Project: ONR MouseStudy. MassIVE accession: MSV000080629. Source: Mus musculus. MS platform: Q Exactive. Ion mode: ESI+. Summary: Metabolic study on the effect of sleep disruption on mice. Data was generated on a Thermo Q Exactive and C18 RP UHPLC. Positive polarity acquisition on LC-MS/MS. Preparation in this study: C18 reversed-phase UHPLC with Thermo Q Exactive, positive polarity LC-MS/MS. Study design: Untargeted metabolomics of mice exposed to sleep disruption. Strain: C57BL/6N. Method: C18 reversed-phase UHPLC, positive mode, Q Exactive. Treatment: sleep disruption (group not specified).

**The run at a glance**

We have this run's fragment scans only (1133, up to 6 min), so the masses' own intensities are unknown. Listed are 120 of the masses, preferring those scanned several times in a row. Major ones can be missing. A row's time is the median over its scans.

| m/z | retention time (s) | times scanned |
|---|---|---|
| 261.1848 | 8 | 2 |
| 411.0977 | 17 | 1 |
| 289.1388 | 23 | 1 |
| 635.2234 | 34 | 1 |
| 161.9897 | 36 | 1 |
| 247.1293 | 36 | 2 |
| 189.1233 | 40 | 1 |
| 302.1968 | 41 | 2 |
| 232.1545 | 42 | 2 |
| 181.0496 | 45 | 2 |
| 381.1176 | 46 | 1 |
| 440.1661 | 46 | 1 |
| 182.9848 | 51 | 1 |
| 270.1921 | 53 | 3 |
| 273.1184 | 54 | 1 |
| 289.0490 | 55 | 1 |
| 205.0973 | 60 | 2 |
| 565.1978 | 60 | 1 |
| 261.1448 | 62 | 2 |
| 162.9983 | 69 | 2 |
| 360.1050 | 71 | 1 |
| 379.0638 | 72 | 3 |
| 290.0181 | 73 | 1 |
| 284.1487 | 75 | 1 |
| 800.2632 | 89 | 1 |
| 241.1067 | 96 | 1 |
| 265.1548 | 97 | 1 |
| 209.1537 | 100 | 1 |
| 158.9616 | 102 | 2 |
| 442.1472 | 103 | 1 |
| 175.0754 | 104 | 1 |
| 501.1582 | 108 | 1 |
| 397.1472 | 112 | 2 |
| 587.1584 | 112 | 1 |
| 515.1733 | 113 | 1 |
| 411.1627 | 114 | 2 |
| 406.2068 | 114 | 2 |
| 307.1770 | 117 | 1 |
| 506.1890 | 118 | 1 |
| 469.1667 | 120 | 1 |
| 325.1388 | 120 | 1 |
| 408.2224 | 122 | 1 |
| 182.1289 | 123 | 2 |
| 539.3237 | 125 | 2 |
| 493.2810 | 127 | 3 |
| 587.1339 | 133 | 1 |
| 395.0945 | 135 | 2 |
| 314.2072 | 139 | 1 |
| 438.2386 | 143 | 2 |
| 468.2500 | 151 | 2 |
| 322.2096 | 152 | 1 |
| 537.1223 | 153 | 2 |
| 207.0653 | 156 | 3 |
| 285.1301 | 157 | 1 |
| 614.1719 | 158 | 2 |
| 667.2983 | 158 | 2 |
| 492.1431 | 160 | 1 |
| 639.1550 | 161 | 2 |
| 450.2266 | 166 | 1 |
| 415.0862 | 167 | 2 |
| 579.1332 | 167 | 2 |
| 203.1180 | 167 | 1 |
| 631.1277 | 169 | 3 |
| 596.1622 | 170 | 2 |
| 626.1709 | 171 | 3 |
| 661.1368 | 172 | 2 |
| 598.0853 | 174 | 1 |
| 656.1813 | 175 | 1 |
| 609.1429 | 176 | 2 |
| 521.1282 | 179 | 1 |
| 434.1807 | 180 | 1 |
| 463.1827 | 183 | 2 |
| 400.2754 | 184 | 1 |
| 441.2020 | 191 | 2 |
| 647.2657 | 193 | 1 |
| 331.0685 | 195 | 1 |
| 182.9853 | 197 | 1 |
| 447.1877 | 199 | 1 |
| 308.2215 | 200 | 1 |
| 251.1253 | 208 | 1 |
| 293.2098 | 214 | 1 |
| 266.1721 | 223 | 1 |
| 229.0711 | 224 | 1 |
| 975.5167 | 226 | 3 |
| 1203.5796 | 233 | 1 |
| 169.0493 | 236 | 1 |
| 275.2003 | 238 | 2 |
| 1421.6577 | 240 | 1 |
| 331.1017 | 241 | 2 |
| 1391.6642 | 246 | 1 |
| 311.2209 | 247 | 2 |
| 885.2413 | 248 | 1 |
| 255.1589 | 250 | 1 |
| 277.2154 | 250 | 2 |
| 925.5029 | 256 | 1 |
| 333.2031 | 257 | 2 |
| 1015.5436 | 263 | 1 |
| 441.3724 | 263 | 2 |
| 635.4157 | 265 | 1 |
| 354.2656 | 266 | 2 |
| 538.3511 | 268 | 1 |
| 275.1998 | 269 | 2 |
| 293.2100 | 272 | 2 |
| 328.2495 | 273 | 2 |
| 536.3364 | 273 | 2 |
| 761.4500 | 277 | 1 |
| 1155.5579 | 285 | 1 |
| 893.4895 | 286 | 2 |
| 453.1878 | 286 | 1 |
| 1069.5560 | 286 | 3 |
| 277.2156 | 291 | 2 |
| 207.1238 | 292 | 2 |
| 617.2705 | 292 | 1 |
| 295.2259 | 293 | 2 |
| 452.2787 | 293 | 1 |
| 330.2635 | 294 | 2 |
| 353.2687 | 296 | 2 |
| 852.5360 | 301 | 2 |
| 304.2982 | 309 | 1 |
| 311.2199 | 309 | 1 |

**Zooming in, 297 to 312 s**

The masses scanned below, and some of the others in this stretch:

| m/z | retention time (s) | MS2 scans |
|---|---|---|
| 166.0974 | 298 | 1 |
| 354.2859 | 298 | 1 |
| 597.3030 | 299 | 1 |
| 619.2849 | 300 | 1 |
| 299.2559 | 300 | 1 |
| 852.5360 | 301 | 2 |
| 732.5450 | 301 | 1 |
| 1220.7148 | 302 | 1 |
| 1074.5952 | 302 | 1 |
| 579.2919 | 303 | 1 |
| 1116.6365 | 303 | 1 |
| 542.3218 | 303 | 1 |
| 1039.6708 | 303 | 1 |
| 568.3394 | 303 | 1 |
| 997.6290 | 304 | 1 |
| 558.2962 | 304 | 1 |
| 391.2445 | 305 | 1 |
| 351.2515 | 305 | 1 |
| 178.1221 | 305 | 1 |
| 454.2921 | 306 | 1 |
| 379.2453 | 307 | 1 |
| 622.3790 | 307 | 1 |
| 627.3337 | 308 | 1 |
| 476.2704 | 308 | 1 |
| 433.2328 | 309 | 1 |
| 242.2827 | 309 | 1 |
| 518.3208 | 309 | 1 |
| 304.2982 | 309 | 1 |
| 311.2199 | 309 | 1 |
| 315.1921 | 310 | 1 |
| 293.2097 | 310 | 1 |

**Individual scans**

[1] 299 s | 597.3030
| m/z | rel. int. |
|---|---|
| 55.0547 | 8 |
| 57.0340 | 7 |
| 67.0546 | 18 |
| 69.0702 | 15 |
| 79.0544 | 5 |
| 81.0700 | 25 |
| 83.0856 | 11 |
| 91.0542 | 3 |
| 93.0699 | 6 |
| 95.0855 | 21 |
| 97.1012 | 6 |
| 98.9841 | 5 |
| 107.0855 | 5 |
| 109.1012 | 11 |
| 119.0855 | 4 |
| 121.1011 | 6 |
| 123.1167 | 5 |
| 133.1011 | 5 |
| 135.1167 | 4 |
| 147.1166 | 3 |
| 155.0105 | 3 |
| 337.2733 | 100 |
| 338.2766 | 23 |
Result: A weak lead: LPI 18:2, C27H49O12P, [M+H]+. Estimated probability 0.64.
Peak formulas, by exact mass:
55.0547 C4H7+
57.0340 C3H5O+
67.0546 C5H7+
69.0702 C5H9+
79.0544 C6H7+
81.0700 C6H9+
83.0856 C6H11+
93.0699 C7H9+
95.0855 C7H11+
97.1012 C7H13+
98.9841 H4O4P+
107.0855 C8H11+
109.1012 C8H13+
121.1011 C9H13+
123.1167 C9H15+
133.1011 C10H13+
337.2733 C21H37O3+

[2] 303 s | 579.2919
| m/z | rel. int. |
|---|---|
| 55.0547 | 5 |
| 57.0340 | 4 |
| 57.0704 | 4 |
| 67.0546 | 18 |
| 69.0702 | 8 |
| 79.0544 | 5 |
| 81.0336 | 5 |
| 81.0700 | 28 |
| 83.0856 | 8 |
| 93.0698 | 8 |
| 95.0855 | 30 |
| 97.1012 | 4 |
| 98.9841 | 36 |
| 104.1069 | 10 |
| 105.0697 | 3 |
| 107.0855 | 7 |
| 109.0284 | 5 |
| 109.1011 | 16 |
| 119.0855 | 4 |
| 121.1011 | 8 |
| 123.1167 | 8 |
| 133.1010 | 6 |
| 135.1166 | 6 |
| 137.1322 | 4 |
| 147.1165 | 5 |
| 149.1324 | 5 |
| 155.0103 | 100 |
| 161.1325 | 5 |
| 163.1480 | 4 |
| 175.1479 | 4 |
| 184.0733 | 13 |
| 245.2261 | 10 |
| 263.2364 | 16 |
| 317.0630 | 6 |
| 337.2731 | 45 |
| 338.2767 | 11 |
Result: Comes out with scan 1, and the two masses fit one molecule, C27H49O12P, as [M+H]+ there and [M+H-H2O]+ here. That would make the ion C27H48O11P+.
Peak formulas, by exact mass:
55.0547 C4H7+
57.0704 C4H9+
67.0546 C5H7+
69.0702 C5H9+
79.0544 C6H7+
81.0336 C5H5O+
81.0700 C6H9+
83.0856 C6H11+
93.0698 C7H9+
95.0855 C7H11+
97.1012 C7H13+
98.9841 H4O4P+
107.0855 C8H11+
109.0284 C6H5O2+
109.1011 C8H13+
119.0855 C9H11+
121.1011 C9H13+
123.1167 C9H15+
133.1010 C10H13+
135.1166 C10H15+
137.1322 C10H17+
147.1165 C11H15+
149.1324 C11H17+
155.0103 C3H8O5P+
161.1325 C12H17+
245.2261 C18H29+
263.2364 C18H31O+
317.0630 C9H18O10P+
337.2731 C21H37O3+

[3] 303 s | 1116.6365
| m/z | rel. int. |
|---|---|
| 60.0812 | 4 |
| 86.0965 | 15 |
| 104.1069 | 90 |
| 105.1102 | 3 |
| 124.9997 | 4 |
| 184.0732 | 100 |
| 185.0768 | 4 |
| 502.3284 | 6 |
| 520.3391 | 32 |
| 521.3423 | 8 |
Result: Low-mass fragments fit 104.1069 C5H14NO+, 86.0965 C5H12N+. Possible markers: 104.1069 (choline).

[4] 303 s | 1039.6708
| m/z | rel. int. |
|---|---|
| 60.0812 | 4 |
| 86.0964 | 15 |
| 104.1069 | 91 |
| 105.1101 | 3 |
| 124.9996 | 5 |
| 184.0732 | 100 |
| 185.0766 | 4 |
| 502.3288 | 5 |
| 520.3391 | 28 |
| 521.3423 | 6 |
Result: Ion formula probably C52H101N2O14P2+. Estimated probability 0.84. Class: Glycerophospholipids.
Peak formulas, by exact mass:
60.0812 C3H10N+
86.0964 C5H12N+
104.1069 C5H14NO+
124.9996 C2H6O4P+
184.0732 C5H15NO4P+

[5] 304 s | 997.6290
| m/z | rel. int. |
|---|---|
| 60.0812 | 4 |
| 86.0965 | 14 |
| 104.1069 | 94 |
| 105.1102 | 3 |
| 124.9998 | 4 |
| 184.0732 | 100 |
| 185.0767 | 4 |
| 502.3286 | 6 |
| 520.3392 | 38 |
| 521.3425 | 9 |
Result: Low-mass fragments fit 104.1069 C5H14NO+, 86.0965 C5H12N+. Possible markers: 104.1069 (choline).

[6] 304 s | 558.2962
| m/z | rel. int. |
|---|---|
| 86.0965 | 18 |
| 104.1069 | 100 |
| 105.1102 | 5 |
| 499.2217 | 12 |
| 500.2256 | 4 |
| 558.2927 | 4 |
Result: A weak lead: LPC 18:2, C26H50NO7P, [M+K]+. Estimated probability 0.58.
Peak formulas, by exact mass:
86.0965 C5H12N+
104.1069 C5H14NO+
499.2217 C23H41KO7P+ (loss of C3H9N)
558.2927 C26H50KNO7P+ (precursor)

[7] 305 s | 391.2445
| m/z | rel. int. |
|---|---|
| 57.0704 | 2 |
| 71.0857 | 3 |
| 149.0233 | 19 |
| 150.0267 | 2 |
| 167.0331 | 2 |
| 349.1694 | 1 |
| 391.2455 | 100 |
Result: Ion C21H36NaO5+, likely [M+Na]+ of C21H36O5; structure open. A better scan would help confirm this. Estimated probability 0.83.
Peak formulas, by exact mass:
57.0704 C4H9+
71.0857 C5H11+
149.0233 C8H5O3+
167.0331 C8H7O4+
391.2455 C21H36NaO5+ (precursor)

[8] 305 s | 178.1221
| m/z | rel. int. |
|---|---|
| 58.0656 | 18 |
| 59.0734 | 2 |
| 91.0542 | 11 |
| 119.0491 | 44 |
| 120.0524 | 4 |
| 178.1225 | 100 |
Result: Ion formula C11H16NO+; adduct and structure open. Estimated probability 1.00. Class: Benzene and substituted derivatives.
Chance of each structure for C11H16NO [M]+:
(3-formylphenyl)methyl-trimethylazanium, C[N+](C)(C)Cc1cccc(C=O)c1, p=0.34
(2-formylphenyl)methyl-trimethylazanium, C[N+](C)(C)Cc1ccccc1C=O, p=0.27
trimethyl(phenacyl)azanium, C[N+](C)(C)CC(=O)c1ccccc1, p=0.16
(4-formylphenyl)methyl-trimethylazanium, C[N+](C)(C)Cc1ccc(C=O)cc1, p=0.04
none of these, p=0.19
Peak formulas, by exact mass:
58.0656 C3H8N+ (loss of C8H8O)
91.0542 C7H7+ (loss of C4H9NO)
119.0491 C8H7O+ (loss of C3H9N)
178.1225 C11H16NO+ (precursor)

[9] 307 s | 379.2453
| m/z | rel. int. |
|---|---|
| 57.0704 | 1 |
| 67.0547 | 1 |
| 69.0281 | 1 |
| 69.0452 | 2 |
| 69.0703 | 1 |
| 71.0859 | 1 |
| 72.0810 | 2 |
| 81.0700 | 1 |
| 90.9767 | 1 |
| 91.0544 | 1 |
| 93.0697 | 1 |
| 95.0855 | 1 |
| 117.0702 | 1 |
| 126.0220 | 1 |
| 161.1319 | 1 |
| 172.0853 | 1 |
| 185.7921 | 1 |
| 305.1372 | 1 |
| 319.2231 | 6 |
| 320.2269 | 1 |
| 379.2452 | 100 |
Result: Ion C20H36NaO5+, likely [M+Na]+ of C20H36O5; structure open. Estimated probability 0.74.
Peak formulas, by exact mass:
57.0704 C4H9+
67.0547 C5H7+
69.0703 C5H9+
71.0859 C5H11+
81.0700 C6H9+
91.0544 C7H7+
93.0697 C7H9+
95.0855 C7H11+
117.0702 C9H9+
161.1319 C12H17+
319.2231 C18H32NaO3+ (loss of C2H4O2)
379.2452 C20H36NaO5+ (precursor)

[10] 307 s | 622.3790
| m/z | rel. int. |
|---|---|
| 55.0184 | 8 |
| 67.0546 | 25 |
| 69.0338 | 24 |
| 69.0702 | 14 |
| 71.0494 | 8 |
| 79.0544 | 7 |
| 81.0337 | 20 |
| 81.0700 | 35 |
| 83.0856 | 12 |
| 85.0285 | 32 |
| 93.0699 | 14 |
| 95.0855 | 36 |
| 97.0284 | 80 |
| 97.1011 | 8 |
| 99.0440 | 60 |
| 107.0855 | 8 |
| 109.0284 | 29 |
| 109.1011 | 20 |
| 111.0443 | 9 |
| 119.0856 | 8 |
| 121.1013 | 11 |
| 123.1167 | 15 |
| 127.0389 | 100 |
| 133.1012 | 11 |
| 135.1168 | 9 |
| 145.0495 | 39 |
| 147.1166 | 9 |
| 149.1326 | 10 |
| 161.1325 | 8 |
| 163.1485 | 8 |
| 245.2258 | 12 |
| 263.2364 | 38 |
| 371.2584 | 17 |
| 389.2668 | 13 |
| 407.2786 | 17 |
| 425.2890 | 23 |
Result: Ion C30H56NO12+, likely [M+NH4]+ of C30H52O12; structure open. Estimated probability 1.00.
Chance of each structure for C30H52O12 [M+NH4]+:
CCCCCC=CCC=CCCCCCCCC(=O)OCC1(OC2OC(CO)C(O)C(O)C2O)OC(CO)C(O)C1O, p=0.06
CCCCCC=CCC=CCCCCCCCC(=O)OCC1OC(OC2(CO)OC(CO)C(O)C2O)C(O)C(O)C1O, p=0.06
CCCCCC=CCC=CCCCCCCCC(=O)OCC1OC(CO)(OC2OC(CO)C(O)C(O)C2O)C(O)C1O, p=0.03
CCCCCC=CCC=CCCCCCCCC(=O)OCC1OC(OC2OC(CO)C(O)C(O)C2O)C(O)C(O)C1O, p=0.03
none of these, p=0.82
Peak formulas, by exact mass:
55.0184 C3H3O+
67.0546 C5H7+
69.0338 C4H5O+
69.0702 C5H9+
71.0494 C4H7O+
79.0544 C6H7+
81.0337 C5H5O+
81.0700 C6H9+
83.0856 C6H11+
85.0285 C4H5O2+
93.0699 C7H9+
95.0855 C7H11+
97.0284 C5H5O2+
97.1011 C7H13+
99.0440 C5H7O2+
107.0855 C8H11+
109.0284 C6H5O2+
109.1011 C8H13+
111.0443 C6H7O2+
119.0856 C9H11+
121.1013 C9H13+
123.1167 C9H15+
127.0389 C6H7O3+
133.1012 C10H13+
135.1168 C10H15+
145.0495 C6H9O4+
147.1166 C11H15+
149.1326 C11H17+
161.1325 C12H17+
163.1485 C12H19+
245.2258 C18H29+
263.2364 C18H31O+
425.2890 C24H41O6+ (loss of C6H15NO6)

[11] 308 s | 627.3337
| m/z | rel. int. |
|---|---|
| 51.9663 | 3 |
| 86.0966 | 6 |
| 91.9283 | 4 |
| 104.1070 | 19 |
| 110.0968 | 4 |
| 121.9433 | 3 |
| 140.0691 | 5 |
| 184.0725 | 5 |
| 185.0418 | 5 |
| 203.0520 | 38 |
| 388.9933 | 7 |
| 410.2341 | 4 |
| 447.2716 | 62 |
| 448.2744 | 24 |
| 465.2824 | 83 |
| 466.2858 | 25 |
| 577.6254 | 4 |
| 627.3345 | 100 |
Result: Elutes with scan 10, and together they fit one molecule, C30H52O12, as [M+NH4]+ there and [M+Na]+ here. Tentatively CCCCCC=CCC=CCCCCCCCC(=O)OCC1OC(OC2OC(CO)C(O)C(O)C2O)C(O)C(O)C1O or a related isomer (C30H52O12, [M+Na]+). Another ion of the same compound would help confirm this. Estimated probability 0.52.
Peak formulas, by exact mass:
185.0418 C6H10NaO5+
203.0520 C6H12NaO6+
447.2716 C24H40NaO6+ (loss of C6H12O6)
465.2824 C24H42NaO7+ (loss of C6H10O5)
627.3345 C30H52NaO12+ (precursor)

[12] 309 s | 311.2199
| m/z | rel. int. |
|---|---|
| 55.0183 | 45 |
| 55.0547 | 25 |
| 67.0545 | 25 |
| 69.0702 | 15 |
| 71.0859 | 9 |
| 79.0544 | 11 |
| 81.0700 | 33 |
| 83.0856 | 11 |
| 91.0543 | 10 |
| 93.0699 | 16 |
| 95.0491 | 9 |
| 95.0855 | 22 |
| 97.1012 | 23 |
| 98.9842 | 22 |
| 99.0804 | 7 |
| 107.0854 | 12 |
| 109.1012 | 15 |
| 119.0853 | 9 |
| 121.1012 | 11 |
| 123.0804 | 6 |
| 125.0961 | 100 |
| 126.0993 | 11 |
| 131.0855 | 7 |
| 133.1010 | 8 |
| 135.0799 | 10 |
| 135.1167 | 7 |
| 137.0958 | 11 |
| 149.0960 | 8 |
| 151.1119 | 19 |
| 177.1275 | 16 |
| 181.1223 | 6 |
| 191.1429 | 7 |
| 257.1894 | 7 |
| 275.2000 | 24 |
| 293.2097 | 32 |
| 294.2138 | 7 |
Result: Ion formula C18H31O4+; adduct and structure open. Estimated probability 1.00.
Peak formulas, by exact mass:
55.0183 C3H3O+
55.0547 C4H7+
67.0545 C5H7+
69.0702 C5H9+
71.0859 C5H11+
79.0544 C6H7+
81.0700 C6H9+
83.0856 C6H11+
91.0543 C7H7+
93.0699 C7H9+
95.0491 C6H7O+
95.0855 C7H11+
97.1012 C7H13+
99.0804 C6H11O+
107.0854 C8H11+
109.1012 C8H13+
119.0853 C9H11+ (loss of C9H20O4)
121.1012 C9H13+ (loss of C9H18O4)
123.0804 C8H11O+ (loss of C10H20O3)
125.0961 C8H13O+ (loss of C10H18O3)
131.0855 C10H11+
133.1010 C10H13+ (loss of C8H18O4)
135.0799 C9H11O+ (loss of C9H20O3)
135.1167 C10H15+ (loss of C8H16O4)
137.0958 C9H13O+ (loss of C9H18O3)
149.0960 C10H13O+ (loss of C8H18O3)
151.1119 C10H15O+ (loss of C8H16O3)
177.1275 C12H17O+ (loss of C6H14O3)
181.1223 C11H17O2+ (loss of C7H14O2)
191.1429 C13H19O+ (loss of C5H12O3)
257.1894 C18H25O+ (loss of 3 H2O)
275.2000 C18H27O2+ (loss of 2 H2O)
293.2097 C18H29O3+ (loss of H2O)

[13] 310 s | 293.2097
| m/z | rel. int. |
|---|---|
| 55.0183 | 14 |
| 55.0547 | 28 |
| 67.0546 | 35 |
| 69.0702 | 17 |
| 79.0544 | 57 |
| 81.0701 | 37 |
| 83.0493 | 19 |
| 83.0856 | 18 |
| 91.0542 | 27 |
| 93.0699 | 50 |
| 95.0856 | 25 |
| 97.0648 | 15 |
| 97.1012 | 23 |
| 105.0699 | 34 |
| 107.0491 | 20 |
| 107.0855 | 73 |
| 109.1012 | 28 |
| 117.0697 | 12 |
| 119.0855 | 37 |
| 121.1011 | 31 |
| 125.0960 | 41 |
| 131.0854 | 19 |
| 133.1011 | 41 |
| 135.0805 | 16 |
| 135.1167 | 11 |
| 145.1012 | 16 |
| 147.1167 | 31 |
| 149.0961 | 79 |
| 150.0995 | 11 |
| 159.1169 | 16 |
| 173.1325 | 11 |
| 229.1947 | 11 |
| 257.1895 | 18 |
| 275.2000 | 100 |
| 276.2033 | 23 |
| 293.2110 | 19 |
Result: Ion formula C18H29O3+; adduct and structure open. Estimated probability 1.00.
Peak formulas, by exact mass:
55.0183 C3H3O+
55.0547 C4H7+
67.0546 C5H7+
69.0702 C5H9+
79.0544 C6H7+
81.0701 C6H9+
83.0493 C5H7O+
83.0856 C6H11+
91.0542 C7H7+
93.0699 C7H9+
95.0856 C7H11+ (loss of C11H18O3)
97.0648 C6H9O+ (loss of C12H20O2)
97.1012 C7H13+ (loss of C11H16O3)
105.0699 C8H9+ (loss of C10H20O3)
107.0491 C7H7O+ (loss of C11H22O2)
107.0855 C8H11+ (loss of C10H18O3)
109.1012 C8H13+ (loss of C10H16O3)
117.0697 C9H9+ (loss of C9H20O3)
119.0855 C9H11+ (loss of C9H18O3)
121.1011 C9H13+ (loss of C9H16O3)
125.0960 C8H13O+ (loss of C10H16O2)
131.0854 C10H11+ (loss of C8H18O3)
133.1011 C10H13+ (loss of C8H16O3)
135.0805 C9H11O+ (loss of C9H18O2)
135.1167 C10H15+ (loss of C8H14O3)
145.1012 C11H13+ (loss of C7H16O3)
147.1167 C11H15+ (loss of C7H14O3)
149.0961 C10H13O+ (loss of C8H16O2)
159.1169 C12H15+ (loss of C6H14O3)
173.1325 C13H17+ (loss of C5H12O3)
229.1947 C17H25+ (loss of CH2O2 + H2O)
257.1895 C18H25O+ (loss of 2 H2O)
275.2000 C18H27O2+ (loss of H2O)
293.2110 C18H29O3+ (precursor)

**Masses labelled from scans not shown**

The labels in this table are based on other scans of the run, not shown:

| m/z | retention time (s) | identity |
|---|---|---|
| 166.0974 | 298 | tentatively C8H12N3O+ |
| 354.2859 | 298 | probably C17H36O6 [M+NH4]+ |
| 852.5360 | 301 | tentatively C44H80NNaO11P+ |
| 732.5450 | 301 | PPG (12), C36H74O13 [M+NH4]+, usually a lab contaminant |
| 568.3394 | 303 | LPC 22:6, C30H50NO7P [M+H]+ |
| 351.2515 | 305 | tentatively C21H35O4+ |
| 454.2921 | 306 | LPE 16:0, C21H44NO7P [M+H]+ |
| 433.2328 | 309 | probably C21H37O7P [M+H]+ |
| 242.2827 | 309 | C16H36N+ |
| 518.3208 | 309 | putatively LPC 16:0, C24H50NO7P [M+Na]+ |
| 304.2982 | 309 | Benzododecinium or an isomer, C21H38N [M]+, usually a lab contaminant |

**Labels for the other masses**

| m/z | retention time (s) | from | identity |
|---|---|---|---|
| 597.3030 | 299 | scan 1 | tentatively LPI 18:2, C27H49O12P [M+H]+ |
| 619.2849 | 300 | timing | probably [M+Na]+ of the molecule that gives 597.3030 (tentatively LPI 18:2) |
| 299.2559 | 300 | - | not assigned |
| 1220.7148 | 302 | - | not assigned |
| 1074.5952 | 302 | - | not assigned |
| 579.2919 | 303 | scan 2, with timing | probably [M+H-H2O]+ of the molecule that gives 597.3030 (tentatively LPI 18:2) |
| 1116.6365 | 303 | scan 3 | not assigned |
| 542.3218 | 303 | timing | probably [M+Na]+ of the molecule that gives 558.2962 (tentatively LPC 18:2) |
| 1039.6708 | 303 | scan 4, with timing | probably [2M+H]+ of the molecule that gives 558.2962 (tentatively LPC 18:2) |
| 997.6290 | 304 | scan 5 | not assigned |
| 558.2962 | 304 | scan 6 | tentatively LPC 18:2, C26H50NO7P [M+K]+ |
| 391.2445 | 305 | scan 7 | probably C21H36O5 [M+Na]+ |
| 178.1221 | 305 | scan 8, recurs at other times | C11H16NO+ (perhaps background, or a peak's tail) |
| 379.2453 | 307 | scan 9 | probably C20H36O5 [M+Na]+ |
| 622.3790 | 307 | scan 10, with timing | probably [M+NH4]+ of the molecule that gives 627.3337 (C30H52O12) |
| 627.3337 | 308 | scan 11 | tentatively CCCCCC=CCC=CCCCCCCCC(=O)OCC1OC(OC2OC(CO)C(O)C(O)C2O)C(O)C(O)C1O or an isomer, C30H52O12 [M+Na]+ |
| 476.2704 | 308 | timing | probably [M+Na]+ of the molecule that gives 454.2921 (LPE 16:0) |
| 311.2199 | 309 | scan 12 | C18H31O4+ |
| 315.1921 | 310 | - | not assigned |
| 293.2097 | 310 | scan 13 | C18H29O3+ |

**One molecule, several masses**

- At 299 s, 3 masses probably come from one molecule, tentatively LPI 18:2 (C27H49O12P): 597.3030 [M+H]+, 619.2849 [M+Na]+ and 579.2919 [M+H-H2O]+.
- At 304 s, 3 masses probably come from one molecule, tentatively LPC 18:2 (C26H50NO7P): 558.2962 [M+K]+, 542.3218 [M+Na]+ and 1039.6708 [2M+H]+.
- At 306 s, 2 masses probably come from one molecule, LPE 16:0 (C21H44NO7P): 454.2921 [M+H]+ and 476.2704 [M+Na]+.
- At 308 s, 2 masses probably come from one molecule, tentatively CCCCCC=CCC=CCCCCCCCC(=O)OCC1OC(OC2OC(CO)C(O)C(O)C2O)C(O)C(O)C1O or an isomer (C30H52O12): 627.3337 [M+Na]+ and 622.3790 [M+NH4]+.